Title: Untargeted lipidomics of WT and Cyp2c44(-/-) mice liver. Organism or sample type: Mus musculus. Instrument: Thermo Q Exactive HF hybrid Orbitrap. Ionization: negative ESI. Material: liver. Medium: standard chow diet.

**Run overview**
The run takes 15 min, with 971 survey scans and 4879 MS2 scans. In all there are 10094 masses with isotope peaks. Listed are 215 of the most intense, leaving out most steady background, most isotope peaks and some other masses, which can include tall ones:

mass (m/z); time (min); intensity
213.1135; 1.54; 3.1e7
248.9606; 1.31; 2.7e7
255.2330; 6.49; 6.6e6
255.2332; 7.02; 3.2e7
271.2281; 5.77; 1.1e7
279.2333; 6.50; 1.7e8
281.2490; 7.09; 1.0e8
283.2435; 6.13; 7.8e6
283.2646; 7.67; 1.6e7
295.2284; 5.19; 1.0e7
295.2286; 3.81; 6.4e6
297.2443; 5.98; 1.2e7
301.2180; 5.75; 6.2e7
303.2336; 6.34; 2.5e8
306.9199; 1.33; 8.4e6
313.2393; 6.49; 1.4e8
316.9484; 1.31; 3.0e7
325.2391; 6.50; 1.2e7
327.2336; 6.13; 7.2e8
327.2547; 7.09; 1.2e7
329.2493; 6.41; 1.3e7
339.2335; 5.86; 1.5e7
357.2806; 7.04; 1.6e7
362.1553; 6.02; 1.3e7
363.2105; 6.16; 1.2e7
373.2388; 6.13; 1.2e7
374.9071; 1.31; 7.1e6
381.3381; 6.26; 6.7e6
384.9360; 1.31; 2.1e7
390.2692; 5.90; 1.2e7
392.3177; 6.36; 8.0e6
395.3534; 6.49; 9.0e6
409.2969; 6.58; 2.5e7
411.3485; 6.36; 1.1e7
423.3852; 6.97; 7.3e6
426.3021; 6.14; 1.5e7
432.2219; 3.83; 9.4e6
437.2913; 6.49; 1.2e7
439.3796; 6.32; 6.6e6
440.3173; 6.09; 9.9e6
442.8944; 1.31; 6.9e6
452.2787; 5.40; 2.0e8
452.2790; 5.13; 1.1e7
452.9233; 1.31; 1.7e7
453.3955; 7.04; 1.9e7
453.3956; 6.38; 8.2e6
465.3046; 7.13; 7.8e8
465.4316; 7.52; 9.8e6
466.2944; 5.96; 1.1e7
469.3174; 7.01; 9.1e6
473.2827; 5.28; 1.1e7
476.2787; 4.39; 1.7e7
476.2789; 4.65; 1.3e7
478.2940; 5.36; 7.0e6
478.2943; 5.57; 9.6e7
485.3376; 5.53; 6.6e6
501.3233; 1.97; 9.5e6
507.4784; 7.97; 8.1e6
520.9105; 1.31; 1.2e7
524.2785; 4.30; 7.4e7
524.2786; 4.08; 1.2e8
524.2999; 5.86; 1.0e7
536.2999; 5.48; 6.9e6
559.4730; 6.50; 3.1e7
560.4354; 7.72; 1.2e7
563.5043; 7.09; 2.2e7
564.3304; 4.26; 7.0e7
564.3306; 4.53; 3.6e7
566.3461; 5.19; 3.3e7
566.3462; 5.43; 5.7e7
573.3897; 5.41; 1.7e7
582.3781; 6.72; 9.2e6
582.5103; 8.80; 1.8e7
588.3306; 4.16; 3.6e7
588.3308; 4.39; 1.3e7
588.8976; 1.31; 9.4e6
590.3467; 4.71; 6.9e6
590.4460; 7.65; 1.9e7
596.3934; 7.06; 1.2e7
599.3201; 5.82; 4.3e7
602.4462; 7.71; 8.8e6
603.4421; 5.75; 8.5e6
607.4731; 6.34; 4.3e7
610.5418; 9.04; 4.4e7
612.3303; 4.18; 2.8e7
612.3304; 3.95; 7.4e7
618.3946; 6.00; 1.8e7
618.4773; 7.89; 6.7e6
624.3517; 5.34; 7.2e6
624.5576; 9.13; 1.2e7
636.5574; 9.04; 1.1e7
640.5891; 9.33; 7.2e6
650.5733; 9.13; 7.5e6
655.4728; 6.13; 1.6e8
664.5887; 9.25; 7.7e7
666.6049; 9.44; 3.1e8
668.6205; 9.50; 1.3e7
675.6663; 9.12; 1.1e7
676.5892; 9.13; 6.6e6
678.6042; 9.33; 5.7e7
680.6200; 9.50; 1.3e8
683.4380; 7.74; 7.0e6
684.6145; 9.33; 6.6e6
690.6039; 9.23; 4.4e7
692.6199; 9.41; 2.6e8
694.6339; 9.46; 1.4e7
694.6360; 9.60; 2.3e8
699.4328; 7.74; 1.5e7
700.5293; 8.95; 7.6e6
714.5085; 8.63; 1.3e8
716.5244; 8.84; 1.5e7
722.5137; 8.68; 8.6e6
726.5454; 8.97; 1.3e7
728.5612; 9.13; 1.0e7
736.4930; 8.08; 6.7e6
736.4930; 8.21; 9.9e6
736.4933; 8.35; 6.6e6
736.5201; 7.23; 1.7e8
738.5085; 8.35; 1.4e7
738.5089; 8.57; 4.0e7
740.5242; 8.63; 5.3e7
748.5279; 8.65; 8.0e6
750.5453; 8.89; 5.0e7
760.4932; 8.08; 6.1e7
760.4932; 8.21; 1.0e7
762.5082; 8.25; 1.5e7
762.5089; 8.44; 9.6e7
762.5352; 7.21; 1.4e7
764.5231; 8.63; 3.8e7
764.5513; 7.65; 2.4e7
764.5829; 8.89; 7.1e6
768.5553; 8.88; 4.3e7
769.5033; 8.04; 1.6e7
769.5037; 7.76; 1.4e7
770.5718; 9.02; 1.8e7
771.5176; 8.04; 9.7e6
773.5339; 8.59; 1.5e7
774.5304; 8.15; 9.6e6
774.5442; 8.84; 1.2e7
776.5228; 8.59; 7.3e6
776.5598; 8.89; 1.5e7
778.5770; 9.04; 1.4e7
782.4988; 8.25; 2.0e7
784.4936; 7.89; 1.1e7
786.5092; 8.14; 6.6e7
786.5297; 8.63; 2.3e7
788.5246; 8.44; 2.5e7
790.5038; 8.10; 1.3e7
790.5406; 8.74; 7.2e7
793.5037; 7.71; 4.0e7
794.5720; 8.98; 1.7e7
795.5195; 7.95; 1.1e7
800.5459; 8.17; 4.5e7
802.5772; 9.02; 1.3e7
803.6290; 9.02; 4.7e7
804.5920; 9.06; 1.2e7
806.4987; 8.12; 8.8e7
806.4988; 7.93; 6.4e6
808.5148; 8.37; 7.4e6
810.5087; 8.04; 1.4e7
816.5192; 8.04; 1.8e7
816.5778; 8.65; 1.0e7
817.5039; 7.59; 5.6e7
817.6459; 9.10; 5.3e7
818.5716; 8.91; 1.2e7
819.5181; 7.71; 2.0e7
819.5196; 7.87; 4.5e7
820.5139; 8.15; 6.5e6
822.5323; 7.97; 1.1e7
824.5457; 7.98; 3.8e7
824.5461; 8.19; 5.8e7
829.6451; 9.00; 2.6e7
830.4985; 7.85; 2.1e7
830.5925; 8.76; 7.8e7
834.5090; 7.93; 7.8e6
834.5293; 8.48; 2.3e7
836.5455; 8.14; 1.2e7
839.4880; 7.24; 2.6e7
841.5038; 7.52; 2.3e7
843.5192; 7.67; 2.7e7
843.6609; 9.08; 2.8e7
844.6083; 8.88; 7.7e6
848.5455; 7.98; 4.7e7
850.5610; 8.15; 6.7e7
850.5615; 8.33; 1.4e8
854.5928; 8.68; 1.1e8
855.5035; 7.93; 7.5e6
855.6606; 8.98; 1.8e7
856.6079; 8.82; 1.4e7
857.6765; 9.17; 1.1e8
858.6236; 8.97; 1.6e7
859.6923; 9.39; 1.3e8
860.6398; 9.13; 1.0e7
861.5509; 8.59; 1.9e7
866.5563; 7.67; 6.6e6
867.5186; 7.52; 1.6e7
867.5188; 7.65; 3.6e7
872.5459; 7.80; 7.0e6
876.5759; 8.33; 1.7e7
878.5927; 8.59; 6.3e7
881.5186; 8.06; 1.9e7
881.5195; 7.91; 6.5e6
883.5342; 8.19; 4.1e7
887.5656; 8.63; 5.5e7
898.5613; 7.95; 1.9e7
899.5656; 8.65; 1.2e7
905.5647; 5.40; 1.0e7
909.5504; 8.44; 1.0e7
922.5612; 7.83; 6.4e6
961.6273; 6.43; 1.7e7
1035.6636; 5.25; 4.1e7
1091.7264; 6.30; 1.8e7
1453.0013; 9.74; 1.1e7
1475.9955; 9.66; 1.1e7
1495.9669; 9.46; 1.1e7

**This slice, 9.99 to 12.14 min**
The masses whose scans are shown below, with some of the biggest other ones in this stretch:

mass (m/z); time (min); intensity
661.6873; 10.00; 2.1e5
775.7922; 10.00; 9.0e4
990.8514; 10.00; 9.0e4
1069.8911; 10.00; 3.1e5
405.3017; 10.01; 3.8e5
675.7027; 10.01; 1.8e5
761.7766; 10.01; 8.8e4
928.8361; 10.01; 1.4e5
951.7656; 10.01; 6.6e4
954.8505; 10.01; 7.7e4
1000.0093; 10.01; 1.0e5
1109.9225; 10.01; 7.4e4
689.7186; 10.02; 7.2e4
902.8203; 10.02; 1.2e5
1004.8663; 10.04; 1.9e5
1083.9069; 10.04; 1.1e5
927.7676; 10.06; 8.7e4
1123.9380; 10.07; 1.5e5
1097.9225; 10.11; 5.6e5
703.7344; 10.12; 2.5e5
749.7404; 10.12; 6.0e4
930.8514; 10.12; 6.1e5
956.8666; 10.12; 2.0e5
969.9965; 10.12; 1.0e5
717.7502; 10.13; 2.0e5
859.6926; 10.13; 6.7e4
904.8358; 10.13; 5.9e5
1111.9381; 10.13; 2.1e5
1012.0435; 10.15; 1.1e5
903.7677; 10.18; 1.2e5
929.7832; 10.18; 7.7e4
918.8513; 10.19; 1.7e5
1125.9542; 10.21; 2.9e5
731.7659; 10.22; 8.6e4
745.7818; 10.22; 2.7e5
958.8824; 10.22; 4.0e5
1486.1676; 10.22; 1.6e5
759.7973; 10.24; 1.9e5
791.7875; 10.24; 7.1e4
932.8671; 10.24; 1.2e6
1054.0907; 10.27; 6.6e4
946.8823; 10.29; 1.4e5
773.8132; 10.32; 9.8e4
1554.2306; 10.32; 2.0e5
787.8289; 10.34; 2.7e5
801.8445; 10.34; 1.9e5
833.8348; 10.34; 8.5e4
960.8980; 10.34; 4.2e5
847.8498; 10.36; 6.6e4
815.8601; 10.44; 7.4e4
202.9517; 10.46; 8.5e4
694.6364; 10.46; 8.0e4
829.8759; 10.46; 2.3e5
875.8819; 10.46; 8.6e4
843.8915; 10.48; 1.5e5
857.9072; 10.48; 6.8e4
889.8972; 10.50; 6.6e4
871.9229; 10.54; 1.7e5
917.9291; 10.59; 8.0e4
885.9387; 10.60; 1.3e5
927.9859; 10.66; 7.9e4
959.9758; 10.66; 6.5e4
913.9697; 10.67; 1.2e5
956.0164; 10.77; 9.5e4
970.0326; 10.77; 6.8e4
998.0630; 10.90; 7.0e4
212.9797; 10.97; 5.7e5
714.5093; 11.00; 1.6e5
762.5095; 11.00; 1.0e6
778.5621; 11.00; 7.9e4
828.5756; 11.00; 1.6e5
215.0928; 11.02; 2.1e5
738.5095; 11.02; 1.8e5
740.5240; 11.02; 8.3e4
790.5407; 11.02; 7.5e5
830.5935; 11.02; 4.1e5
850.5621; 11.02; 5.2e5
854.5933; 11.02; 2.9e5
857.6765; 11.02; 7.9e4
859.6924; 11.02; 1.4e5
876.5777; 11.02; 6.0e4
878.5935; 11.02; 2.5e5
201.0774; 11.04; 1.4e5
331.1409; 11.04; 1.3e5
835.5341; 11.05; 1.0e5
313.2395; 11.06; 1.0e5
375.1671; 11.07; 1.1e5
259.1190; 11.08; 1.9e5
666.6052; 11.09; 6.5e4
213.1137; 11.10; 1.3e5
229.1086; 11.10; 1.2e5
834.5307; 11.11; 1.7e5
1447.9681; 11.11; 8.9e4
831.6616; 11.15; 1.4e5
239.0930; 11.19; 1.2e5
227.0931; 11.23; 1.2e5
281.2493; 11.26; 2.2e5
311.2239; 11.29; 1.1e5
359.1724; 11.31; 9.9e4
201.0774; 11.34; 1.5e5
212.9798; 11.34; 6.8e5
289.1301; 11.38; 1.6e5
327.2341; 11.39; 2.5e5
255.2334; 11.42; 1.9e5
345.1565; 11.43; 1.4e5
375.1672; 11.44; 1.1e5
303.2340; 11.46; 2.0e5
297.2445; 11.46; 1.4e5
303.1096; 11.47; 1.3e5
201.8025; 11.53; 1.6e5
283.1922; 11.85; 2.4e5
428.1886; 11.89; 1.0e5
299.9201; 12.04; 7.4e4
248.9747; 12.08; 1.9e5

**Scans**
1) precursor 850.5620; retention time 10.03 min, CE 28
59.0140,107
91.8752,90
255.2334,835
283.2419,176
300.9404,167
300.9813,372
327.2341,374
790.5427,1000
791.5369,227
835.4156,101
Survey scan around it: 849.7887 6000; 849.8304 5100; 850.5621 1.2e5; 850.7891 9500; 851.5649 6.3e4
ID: PC 16:0_22:6, C46H80NO8P, [M+HCOO]-; phosphatidylcholine by its class-specific fragments. Double-bond positions are not determined.
Peak formulas, by exact mass:
- 790.5427 C45H77NO8P- (loss of C2H4O2)
- 327.2341 C22H31O2-
- 255.2334 C16H31O2-
- 59.0140 C2H3O2-

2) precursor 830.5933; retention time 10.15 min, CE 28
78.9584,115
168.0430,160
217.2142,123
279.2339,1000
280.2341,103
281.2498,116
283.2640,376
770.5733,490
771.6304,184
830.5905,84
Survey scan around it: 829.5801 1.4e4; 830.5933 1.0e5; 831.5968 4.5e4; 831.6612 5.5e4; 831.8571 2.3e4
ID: Level 3: PC 18:0_18:2 | C44H84NO8P | [M+HCOO]-. Double-bond positions are not determined.
Peak formulas, by exact mass:
- 830.5905 precursor
- 770.5733 C43H81NO8P- (loss of C2H4O2)
- 283.2640 C18H35O2-
- 281.2498 C18H33O2-
- 279.2339 C18H31O2-
- 168.0430 C4H11NO4P-
- 78.9584 O3P-

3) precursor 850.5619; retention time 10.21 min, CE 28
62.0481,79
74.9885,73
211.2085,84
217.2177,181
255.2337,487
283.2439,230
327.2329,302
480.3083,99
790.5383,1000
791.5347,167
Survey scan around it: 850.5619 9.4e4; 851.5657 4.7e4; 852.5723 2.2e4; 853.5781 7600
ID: [M+HCOO]- of PC 16:0_22:6, C46H80NO8P (rule-based lipid annotation). Double-bond positions are not determined.
Peak formulas, by exact mass:
- 790.5383 C45H77NO8P- (loss of C2H4O2)
- 327.2329 C22H31O2-
- 283.2439 C21H31-
- 255.2337 C16H31O2-
- 217.2177 C13H29O2-

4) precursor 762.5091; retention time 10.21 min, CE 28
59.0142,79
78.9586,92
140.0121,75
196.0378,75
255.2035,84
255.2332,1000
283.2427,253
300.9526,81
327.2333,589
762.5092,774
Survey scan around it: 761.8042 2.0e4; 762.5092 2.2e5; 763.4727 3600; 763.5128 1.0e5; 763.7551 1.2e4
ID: Lipid: PE 16:0_22:6 (C43H74NO8P, [M-H]-). Chain lengths come from the fragments; sn-positions and double-bond positions are open.
Peak formulas, by exact mass:
- 762.5092 precursor
- 327.2333 C22H31O2-
- 283.2427 C21H31-
- 255.2332 C16H31O2-
- 196.0378 C5H11NO5P-
- 140.0121 C2H7NO4P-
- 78.9586 O3P-
- 59.0142 C2H3O2-

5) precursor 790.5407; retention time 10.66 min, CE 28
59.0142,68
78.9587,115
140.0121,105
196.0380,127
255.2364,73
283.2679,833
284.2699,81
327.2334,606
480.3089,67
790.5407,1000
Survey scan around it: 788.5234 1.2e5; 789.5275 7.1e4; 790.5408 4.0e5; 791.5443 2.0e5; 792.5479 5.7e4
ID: The ion is C45H77NO8P-. Class: Glycerophospholipids.
Peak formulas, by exact mass:
- 790.5407 precursor
- 480.3089 C23H47NO7P-
- 327.2334 C22H31O2-
- 196.0380 C5H11NO5P-
- 140.0121 C2H7NO4P-
- 78.9587 O3P-
- 59.0142 C2H3O2-

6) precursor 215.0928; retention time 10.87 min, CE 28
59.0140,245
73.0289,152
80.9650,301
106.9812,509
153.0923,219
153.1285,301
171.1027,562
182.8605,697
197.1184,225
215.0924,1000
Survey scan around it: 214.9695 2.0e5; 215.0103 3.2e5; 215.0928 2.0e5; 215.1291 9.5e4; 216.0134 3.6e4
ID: The ion is C10H15O5-. The spectrum may be mixed.
Peak formulas, by exact mass:
- 215.0924 precursor
- 171.1027 C9H15O3- (loss of CO2)
- 153.0923 C9H13O2- (loss of CH2O3)
- 73.0289 C3H5O2-
- 59.0140 C2H3O2-

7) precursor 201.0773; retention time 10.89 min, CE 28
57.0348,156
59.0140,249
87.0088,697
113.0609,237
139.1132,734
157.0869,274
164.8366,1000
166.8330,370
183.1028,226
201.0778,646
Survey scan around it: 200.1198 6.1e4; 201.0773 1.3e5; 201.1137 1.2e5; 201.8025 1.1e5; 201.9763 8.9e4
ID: Ion formula probably C9H13O5-. The call may need more than this one scan. The spectrum may be mixed.

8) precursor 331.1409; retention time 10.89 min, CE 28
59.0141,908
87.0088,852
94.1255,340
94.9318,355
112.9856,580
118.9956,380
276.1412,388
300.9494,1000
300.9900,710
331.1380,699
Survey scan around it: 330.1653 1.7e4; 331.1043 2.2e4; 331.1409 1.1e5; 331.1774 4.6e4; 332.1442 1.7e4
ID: The ion is C15H23O8-. A better scan would help confirm this.

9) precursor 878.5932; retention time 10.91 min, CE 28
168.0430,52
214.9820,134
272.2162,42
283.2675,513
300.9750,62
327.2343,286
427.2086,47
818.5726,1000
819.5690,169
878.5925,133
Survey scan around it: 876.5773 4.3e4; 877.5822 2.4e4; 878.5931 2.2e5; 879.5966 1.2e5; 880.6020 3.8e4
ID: Ion C49H85NO10P-, likely [M+HCOO]- of C48H84NO8P; structure open. Class: Glycerophospholipids.
Peak formulas, by exact mass:
- 878.5925 precursor
- 818.5726 C47H81NO8P- (loss of C2H4O2)
- 427.2086 C32H27O-
- 327.2343 C22H31O2-
- 300.9750 C10H6O9P-
- 168.0430 C4H11NO4P-

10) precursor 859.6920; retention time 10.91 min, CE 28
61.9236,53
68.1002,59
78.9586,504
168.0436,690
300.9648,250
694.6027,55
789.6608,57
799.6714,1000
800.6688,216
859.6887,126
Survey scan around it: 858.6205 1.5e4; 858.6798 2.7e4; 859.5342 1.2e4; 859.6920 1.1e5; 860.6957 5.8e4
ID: [M+HCOO]- of SM 42:1;O2, C47H95N2O6P (rule-based lipid annotation). Sum composition; the individual chains are not resolved.
Peak formulas, by exact mass:
- 859.6887 precursor
- 799.6714 C46H92N2O6P- (loss of C2H4O2)
- 168.0436 C4H11NO4P-
- 78.9586 O3P-

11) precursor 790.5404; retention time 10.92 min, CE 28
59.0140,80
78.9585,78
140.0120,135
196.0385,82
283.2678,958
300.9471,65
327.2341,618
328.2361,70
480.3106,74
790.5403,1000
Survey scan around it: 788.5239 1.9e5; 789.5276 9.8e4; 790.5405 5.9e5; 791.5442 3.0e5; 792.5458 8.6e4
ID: The ion is C45H77NO8P-.

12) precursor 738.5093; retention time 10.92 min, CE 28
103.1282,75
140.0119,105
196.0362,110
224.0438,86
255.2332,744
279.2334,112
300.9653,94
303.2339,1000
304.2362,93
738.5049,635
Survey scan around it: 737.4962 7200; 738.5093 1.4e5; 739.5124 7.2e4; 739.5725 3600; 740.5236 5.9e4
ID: Fragments are those of a phosphatidylethanolamine. Mass fits PE 16:0_20:4, C41H74NO8P, as [M-H]-. Chain lengths come from the fragments; sn-positions and double-bond positions are open.
Peak formulas, by exact mass:
- 738.5049 precursor
- 303.2339 C20H31O2-
- 279.2334 C18H31O2-
- 255.2332 C16H31O2-
- 140.0119 C2H7NO4P-

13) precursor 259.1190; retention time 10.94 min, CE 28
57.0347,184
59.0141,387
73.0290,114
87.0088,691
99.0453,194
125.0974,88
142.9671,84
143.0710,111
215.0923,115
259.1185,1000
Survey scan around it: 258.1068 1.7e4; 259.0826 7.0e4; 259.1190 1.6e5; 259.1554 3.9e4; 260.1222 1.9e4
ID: The ion is C12H19O6-.
Peak formulas, by exact mass:
- 259.1185 precursor
- 215.0923 C10H15O5- (loss of C2H4O)
- 143.0710 C7H11O3-
- 125.0974 C8H13O-
- 99.0453 C5H7O2-
- 87.0088 C3H3O3-
- 73.0290 C3H5O2-
- 59.0141 C2H3O2-
- 57.0347 C3H5O-

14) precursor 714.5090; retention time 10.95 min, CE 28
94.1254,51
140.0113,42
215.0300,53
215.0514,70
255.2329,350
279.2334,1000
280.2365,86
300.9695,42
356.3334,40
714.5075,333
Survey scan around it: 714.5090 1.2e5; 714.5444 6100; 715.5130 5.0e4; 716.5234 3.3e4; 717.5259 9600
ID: phosphatidylethanolamine; PE 16:0_18:2; C39H74NO8P; [M-H]-. Double-bond positions are not determined.
Peak formulas, by exact mass:
- 714.5075 precursor
- 356.3334 C25H42N-
- 279.2334 C18H31O2-
- 255.2329 C16H31O2-
- 140.0113 C2H7NO4P-

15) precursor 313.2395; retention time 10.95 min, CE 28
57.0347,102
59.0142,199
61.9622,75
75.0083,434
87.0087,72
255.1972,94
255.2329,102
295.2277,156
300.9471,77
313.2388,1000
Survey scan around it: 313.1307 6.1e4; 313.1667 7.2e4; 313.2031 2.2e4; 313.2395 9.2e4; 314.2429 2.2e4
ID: Ion formula probably C18H33O4-. The spectrum may be mixed.
Peak formulas, by exact mass:
- 313.2388 precursor
- 295.2277 C18H31O3- (loss of H2O)
- 255.2329 C16H31O2- (loss of C2H2O2)
- 255.1972 C15H27O3- (loss of C3H6O)
- 87.0087 C3H3O3-
- 75.0083 C2H3O3-
- 59.0142 C2H3O2-
- 57.0347 C3H5O-

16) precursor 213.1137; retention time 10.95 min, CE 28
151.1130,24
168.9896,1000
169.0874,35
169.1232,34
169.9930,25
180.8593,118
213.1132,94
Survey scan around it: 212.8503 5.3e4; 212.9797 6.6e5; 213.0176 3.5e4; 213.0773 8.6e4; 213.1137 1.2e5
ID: Ion formula probably C11H17O4-. This ion alone may not settle the call. Some main peaks are unassigned, so the spectrum may be mixed. The spectrum may be mixed.

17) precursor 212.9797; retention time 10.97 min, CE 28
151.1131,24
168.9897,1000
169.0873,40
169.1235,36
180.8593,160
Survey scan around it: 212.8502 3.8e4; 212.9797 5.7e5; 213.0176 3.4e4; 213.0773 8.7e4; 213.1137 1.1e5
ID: Tentatively PFBA, O=C(O)C(F)(F)C(F)(F)C(F)(F)F (C4HF7O2, [M-H]-).
Peak formulas, by exact mass:
- 168.9897 C3F7- (loss of CO2)
Candidates for C4HF7O2 [M-H]-, with the chance of each:
- PFBA, O=C(O)C(F)(F)C(F)(F)C(F)(F)F (0.58)
- not listed (0.42)

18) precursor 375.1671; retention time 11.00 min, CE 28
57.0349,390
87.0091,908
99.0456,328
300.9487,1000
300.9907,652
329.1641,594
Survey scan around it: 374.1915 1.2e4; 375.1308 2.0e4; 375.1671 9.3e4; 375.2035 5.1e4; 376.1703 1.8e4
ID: Ion formula probably C17H27O9-. A better scan would help confirm this. The spectrum may be mixed.

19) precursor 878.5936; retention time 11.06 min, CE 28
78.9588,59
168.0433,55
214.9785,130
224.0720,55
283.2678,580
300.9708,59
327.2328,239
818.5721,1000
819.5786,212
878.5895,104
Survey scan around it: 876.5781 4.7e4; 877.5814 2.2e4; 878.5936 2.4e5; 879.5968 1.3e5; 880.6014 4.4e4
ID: Ion C49H85NO10P-, likely [M+HCOO]- of C48H84NO8P; structure open.
Peak formulas, by exact mass:
- 878.5895 precursor
- 819.5786 C47H82NO8P-•
- 818.5721 C47H81NO8P- (loss of C2H4O2)
- 327.2328 C22H31O2-
- 224.0720 C14H10NO2-
- 168.0433 C4H11NO4P-
- 78.9588 O3P-

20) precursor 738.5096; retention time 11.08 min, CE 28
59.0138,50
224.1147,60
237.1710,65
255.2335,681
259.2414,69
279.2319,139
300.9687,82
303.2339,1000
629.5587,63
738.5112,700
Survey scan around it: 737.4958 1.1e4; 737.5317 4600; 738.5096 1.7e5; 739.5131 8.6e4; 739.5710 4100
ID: Ion C41H73NO8P-, likely [M-H]- of C41H74NO8P; structure open.
Peak formulas, by exact mass:
- 738.5112 precursor
- 303.2339 C20H31O2-
- 255.2335 C16H31O2-
- 237.1710 C11H25O5-
- 59.0138 C2H3O2-

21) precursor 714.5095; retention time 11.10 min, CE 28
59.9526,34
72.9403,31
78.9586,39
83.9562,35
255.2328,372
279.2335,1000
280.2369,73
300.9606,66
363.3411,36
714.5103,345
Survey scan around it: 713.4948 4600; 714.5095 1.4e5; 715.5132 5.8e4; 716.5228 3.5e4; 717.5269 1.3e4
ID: Ion C39H73NO8P-, likely [M-H]- of C39H74NO8P; structure open.
Peak formulas, by exact mass:
- 714.5103 precursor
- 279.2335 C18H31O2-
- 255.2328 C16H31O2-

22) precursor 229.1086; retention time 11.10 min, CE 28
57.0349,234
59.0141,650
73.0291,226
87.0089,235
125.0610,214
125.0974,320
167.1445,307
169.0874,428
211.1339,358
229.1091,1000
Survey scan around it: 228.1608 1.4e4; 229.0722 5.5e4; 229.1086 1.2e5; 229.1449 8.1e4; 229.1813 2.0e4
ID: The ion is C11H17O5-.
Peak formulas, by exact mass:
- 229.1091 precursor
- 169.0874 C9H13O3- (loss of C2H4O2)
- 125.0974 C8H13O-
- 125.0610 C7H9O2-
- 87.0089 C3H3O3-
- 73.0291 C3H5O2-
- 59.0141 C2H3O2-
- 57.0349 C3H5O-

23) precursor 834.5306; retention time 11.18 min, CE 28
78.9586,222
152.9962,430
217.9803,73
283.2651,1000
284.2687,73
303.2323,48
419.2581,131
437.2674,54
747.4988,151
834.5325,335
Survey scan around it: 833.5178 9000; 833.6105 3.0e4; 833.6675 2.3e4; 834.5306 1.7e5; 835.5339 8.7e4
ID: The ion is C46H77NO10P-. Class: Glycerophospholipids.
Peak formulas, by exact mass:
- 834.5325 precursor
- 747.4988 C43H72O8P- (loss of C3H5NO2)
- 437.2674 C21H42O7P-
- 419.2581 C21H40O6P-
- 303.2323 C20H31O2-
- 283.2651 C18H35O2-
- 152.9962 C3H6O5P-
- 78.9586 O3P-

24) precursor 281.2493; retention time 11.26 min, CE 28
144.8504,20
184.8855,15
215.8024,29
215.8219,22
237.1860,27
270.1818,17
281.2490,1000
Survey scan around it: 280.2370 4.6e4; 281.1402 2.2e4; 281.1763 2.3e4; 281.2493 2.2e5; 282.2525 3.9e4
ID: Ion formula probably C18H33O2-.

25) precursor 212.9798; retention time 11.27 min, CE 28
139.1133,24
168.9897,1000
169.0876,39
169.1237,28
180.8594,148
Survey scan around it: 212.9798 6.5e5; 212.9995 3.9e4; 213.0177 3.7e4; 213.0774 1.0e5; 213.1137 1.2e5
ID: Tentatively PFBA, O=C(O)C(F)(F)C(F)(F)C(F)(F)F (C4HF7O2, [M-H]-).
Peak formulas, by exact mass:
- 168.9897 C3F7- (loss of CO2)
Candidates for C4HF7O2 [M-H]-, with the chance of each:
- PFBA, O=C(O)C(F)(F)C(F)(F)C(F)(F)F (0.58)
- not listed (0.42)

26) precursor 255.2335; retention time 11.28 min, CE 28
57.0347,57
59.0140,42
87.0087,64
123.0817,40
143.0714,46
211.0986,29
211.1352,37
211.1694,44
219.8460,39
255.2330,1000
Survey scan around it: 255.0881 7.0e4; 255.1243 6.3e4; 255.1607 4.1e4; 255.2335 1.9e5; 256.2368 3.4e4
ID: The ion is C16H31O2-. A better scan would help confirm this. The spectrum may be mixed.

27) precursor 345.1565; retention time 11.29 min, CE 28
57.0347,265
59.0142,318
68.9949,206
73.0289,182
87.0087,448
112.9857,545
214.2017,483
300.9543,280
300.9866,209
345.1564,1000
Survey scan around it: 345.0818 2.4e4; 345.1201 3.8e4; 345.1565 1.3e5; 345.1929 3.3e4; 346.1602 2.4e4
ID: Ion formula probably C16H25O8-. The call may need more than this one scan.

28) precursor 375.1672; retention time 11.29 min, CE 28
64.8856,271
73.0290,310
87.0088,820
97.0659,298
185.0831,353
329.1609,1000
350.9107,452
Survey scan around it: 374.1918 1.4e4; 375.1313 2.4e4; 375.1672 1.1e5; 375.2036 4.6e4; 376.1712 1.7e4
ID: Ion formula probably C17H27O9-.
Peak formulas, by exact mass:
- 329.1609 C16H25O7- (loss of CH2O2)
- 185.0831 C9H13O4-
- 97.0659 C6H9O-
- 87.0088 C3H3O3-
- 73.0290 C3H5O2-

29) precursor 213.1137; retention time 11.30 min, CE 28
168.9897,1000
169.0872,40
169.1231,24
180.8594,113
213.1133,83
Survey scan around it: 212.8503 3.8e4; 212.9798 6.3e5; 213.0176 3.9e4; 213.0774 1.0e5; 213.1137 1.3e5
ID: Ion formula probably C11H17O4-. This ion alone may not settle the call. Some main peaks are unassigned, so the spectrum may be mixed. The spectrum may be mixed.

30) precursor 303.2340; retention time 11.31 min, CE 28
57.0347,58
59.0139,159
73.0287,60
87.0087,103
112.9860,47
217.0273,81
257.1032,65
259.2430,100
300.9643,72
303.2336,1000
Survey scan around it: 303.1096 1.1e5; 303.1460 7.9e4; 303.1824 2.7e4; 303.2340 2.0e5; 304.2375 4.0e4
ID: A weak lead: FA 20:4, C20H32O2, [M-H]-. A better scan would help confirm this. The spectrum may be mixed.
Peak formulas, by exact mass:
- 303.2336 precursor
- 259.2430 C19H31- (loss of CO2)
- 73.0287 C3H5O2-
- 59.0139 C2H3O2-
- 57.0347 C3H5O-

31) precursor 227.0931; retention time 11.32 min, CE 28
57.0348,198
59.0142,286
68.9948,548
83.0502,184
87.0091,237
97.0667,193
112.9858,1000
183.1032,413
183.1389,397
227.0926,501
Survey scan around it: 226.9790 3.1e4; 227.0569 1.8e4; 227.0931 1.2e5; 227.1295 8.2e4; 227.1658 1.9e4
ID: Ion formula probably C11H15O5-. The spectrum may be mixed.

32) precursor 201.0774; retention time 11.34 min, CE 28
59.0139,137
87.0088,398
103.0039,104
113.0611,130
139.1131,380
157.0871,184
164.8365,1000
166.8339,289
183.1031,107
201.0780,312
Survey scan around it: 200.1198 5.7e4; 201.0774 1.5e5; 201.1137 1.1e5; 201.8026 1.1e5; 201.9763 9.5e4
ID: Ion formula probably C9H13O5-. The call may need more than this one scan. The spectrum may be mixed.

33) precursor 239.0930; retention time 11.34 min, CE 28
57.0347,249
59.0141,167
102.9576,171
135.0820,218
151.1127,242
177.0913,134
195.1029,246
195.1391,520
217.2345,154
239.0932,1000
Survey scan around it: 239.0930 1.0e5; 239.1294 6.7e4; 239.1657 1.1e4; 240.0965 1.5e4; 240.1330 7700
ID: The ion is C12H15O5-. A better scan would help confirm this.

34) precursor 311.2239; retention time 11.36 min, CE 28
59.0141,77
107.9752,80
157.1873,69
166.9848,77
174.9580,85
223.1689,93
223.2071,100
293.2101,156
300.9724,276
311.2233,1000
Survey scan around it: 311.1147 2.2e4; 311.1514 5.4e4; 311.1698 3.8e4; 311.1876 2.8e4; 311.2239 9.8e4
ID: Ion formula probably C18H31O4-. The spectrum may be mixed.

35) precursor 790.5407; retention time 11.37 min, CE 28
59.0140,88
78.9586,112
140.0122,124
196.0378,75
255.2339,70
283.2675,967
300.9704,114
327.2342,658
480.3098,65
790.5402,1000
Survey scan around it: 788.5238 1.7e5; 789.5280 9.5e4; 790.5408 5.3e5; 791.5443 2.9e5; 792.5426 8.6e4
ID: The ion is C45H77NO8P-.

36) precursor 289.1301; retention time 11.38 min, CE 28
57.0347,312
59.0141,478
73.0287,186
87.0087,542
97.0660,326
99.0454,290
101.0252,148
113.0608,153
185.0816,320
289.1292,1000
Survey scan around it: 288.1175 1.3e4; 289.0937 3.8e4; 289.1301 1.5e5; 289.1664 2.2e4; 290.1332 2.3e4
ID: Ion formula probably C13H21O7-.
Peak formulas, by exact mass:
- 289.1292 precursor
- 185.0816 C9H13O4-
- 113.0608 C6H9O2-
- 101.0252 C4H5O3-
- 99.0454 C5H7O2-
- 97.0660 C6H9O-
- 87.0087 C3H3O3-
- 73.0287 C3H5O2-
- 59.0141 C2H3O2-
- 57.0347 C3H5O-

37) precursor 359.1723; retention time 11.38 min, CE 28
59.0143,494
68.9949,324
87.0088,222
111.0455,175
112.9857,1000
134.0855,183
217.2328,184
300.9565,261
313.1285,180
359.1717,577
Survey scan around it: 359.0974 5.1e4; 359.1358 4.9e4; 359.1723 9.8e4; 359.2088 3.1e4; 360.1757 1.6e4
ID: Small ions: 111.0455 C6H7O2-, 87.0088 C3H3O3-, 59.0143 C2H3O2-. The spectrum may be mixed.

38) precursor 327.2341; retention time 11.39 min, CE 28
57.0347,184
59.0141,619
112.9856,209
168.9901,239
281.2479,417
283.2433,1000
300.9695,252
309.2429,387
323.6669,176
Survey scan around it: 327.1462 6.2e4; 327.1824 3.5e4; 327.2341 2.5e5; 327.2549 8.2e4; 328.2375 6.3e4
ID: Ion formula probably C22H31O2-. Class: Fatty Acyls. May be an in-source fragment. The spectrum may be mixed.
Peak formulas, by exact mass:
- 283.2433 C21H31- (loss of CO2)
- 59.0141 C2H3O2-
- 57.0347 C3H5O-

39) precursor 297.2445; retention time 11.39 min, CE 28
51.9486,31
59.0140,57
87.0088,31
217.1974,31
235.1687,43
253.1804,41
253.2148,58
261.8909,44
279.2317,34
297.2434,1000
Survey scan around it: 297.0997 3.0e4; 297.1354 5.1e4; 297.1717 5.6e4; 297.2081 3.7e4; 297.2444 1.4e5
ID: Ion formula probably C18H33O3-. The spectrum may be mixed.

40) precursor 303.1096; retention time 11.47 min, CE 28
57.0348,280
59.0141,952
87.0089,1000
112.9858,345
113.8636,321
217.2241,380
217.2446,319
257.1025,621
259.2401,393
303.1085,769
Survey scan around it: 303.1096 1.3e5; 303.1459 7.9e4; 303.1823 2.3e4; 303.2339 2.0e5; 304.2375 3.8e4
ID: The ion is C13H19O8-. This ion alone may not settle the call.
Peak formulas, by exact mass:
- 303.1085 precursor
- 257.1025 C12H17O6- (loss of CH2O2)
- 87.0089 C3H3O3-
- 59.0141 C2H3O2-
- 57.0348 C3H5O-

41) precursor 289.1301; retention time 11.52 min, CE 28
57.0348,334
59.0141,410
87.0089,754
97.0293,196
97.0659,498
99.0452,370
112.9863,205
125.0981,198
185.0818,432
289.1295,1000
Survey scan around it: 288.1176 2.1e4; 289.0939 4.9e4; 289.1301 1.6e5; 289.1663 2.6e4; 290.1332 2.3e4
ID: Ion formula probably C13H21O7-.
Peak formulas, by exact mass:
- 289.1295 precursor
- 185.0818 C9H13O4-
- 125.0981 C8H13O-
- 99.0452 C5H7O2-
- 97.0659 C6H9O-
- 97.0293 C5H5O2-
- 87.0089 C3H3O3-
- 59.0141 C2H3O2-
- 57.0348 C3H5O-

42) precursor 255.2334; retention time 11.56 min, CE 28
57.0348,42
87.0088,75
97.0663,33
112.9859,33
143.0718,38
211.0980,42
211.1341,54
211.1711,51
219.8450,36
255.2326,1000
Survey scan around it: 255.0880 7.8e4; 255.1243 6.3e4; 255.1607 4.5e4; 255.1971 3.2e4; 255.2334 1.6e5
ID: The ion is C16H31O2-. A better scan would help confirm this. The spectrum may be mixed.

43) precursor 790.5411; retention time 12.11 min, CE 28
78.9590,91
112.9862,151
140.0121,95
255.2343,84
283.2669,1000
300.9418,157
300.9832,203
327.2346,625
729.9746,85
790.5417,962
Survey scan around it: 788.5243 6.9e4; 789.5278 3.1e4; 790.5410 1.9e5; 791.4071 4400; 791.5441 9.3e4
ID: The ion is C45H77NO8P-.

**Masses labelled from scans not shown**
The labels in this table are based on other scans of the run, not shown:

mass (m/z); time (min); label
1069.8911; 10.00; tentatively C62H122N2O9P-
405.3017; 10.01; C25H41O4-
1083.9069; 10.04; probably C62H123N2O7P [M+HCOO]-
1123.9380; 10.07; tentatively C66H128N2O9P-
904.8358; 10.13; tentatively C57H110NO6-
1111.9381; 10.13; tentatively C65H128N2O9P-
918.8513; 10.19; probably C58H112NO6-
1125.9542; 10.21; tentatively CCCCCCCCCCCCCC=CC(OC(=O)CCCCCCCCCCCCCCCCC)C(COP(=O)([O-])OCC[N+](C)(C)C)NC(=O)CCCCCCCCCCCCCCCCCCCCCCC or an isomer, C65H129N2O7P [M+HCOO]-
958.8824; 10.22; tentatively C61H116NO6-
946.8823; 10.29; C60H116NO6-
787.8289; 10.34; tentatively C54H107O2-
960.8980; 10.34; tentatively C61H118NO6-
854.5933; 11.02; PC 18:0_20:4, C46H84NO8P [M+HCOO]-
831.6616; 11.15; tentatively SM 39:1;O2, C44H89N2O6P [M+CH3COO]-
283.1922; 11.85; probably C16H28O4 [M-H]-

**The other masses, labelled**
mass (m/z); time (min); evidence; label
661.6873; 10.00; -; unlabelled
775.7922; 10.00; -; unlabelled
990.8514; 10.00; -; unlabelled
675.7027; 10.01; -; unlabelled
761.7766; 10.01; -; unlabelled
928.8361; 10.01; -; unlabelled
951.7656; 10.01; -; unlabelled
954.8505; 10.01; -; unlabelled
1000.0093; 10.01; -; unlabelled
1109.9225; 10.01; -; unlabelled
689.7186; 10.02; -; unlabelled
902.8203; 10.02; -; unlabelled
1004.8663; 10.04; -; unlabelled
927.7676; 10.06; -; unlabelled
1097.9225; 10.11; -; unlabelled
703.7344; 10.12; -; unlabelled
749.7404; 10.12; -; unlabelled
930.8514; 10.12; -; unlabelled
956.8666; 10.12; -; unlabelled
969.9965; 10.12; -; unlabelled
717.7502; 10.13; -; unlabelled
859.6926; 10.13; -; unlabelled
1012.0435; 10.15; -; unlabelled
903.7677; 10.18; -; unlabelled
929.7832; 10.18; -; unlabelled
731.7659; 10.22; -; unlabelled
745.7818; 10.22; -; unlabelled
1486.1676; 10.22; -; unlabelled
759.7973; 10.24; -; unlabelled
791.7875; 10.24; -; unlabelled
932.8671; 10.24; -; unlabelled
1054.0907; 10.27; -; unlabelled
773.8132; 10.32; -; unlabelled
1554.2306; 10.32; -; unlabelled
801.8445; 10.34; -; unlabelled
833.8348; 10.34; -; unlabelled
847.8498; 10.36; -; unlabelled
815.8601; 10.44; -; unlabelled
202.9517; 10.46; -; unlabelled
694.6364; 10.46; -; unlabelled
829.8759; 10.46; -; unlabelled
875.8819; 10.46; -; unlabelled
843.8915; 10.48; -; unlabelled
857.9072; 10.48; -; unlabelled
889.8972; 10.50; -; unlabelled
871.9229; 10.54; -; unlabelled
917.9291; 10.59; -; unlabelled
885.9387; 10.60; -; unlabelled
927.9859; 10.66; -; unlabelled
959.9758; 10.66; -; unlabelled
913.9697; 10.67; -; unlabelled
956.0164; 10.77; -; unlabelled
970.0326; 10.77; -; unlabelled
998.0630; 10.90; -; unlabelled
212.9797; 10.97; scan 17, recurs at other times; tentatively PFBA, C4HF7O2 [M-H]-, usually a lab contaminant (perhaps background, or a peak's tail)
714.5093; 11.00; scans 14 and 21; PE 16:0_18:2, C39H74NO8P [M-H]-
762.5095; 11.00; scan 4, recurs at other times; PE 16:0_22:6, C43H74NO8P [M-H]- (perhaps background, or a peak's tail)
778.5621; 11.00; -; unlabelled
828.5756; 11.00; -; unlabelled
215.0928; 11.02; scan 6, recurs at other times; C10H15O5- (the spectrum may be mixed) (perhaps background, or a peak's tail)
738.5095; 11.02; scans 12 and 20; PE 16:0_20:4, C41H74NO8P [M-H]-
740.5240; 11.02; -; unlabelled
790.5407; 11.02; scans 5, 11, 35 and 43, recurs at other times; C45H77NO8P- (perhaps background, or a peak's tail)
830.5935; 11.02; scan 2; PC 18:0_18:2, C44H84NO8P [M+HCOO]-
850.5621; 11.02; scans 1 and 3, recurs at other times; PC 16:0_22:6, C46H80NO8P [M+HCOO]- (perhaps background, or a peak's tail)
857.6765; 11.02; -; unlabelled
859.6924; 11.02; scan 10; SM 42:1;O2, C47H95N2O6P [M+HCOO]-
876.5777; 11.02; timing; probably [M-H+HCOONa]- of the molecule that gives 854.5933 (PC 18:0_20:4)
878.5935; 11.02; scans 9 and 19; probably C48H84NO8P [M+HCOO]-
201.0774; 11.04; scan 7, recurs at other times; tentatively C9H13O5- (the spectrum may be mixed) (perhaps background, or a peak's tail)
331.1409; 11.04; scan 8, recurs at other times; probably C15H23O8- (perhaps background, or a peak's tail)
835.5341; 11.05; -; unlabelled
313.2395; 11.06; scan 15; tentatively C18H33O4- (the spectrum may be mixed)
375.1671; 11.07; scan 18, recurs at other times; tentatively C17H27O9- (the spectrum may be mixed) (perhaps background, or a peak's tail)
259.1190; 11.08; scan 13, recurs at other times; C12H19O6- (perhaps background, or a peak's tail)
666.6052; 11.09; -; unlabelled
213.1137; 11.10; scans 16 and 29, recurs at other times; tentatively C11H17O4- (the spectrum may be mixed) (perhaps background, or a peak's tail)
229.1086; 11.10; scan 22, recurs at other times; C11H17O5- (perhaps background, or a peak's tail)
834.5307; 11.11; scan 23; C46H77NO10P-
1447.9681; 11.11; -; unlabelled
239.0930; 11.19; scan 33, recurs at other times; probably C12H15O5- (perhaps background, or a peak's tail)
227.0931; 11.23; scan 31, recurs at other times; tentatively C11H15O5- (the spectrum may be mixed) (perhaps background, or a peak's tail)
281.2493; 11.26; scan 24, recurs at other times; tentatively C18H33O2- (perhaps background, or a peak's tail)
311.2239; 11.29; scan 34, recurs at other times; tentatively C18H31O4- (the spectrum may be mixed) (perhaps background, or a peak's tail)
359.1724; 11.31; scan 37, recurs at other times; unlabelled (perhaps background, or a peak's tail)
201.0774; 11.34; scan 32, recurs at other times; tentatively C9H13O5- (the spectrum may be mixed) (perhaps background, or a peak's tail)
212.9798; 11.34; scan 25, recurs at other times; tentatively PFBA, C4HF7O2 [M-H]-, usually a lab contaminant (perhaps background, or a peak's tail)
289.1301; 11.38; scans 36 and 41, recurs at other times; tentatively C13H21O7- (perhaps background, or a peak's tail)
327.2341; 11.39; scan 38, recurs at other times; tentatively C22H31O2- (the spectrum may be mixed) (perhaps background, or a peak's tail)
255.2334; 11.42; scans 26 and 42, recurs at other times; probably C16H31O2- (the spectrum may be mixed) (perhaps background, or a peak's tail)
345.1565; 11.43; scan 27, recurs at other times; tentatively C16H25O8- (perhaps background, or a peak's tail)
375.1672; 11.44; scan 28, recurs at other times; tentatively C17H27O9- (perhaps background, or a peak's tail)
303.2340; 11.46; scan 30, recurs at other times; tentatively FA 20:4, C20H32O2 [M-H]- (the spectrum may be mixed) (perhaps background, or a peak's tail)
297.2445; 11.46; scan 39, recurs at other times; tentatively C18H33O3- (the spectrum may be mixed) (perhaps background, or a peak's tail)
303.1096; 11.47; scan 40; probably C13H19O8-
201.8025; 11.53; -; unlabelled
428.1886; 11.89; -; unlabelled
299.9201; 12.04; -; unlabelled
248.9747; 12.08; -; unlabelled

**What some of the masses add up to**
- At 11.02 min, 2 masses probably come from one molecule, PC 18:0_20:4 (C46H84NO8P): 854.5933 [M+HCOO]- and 876.5777 [M-H+HCOONa]-.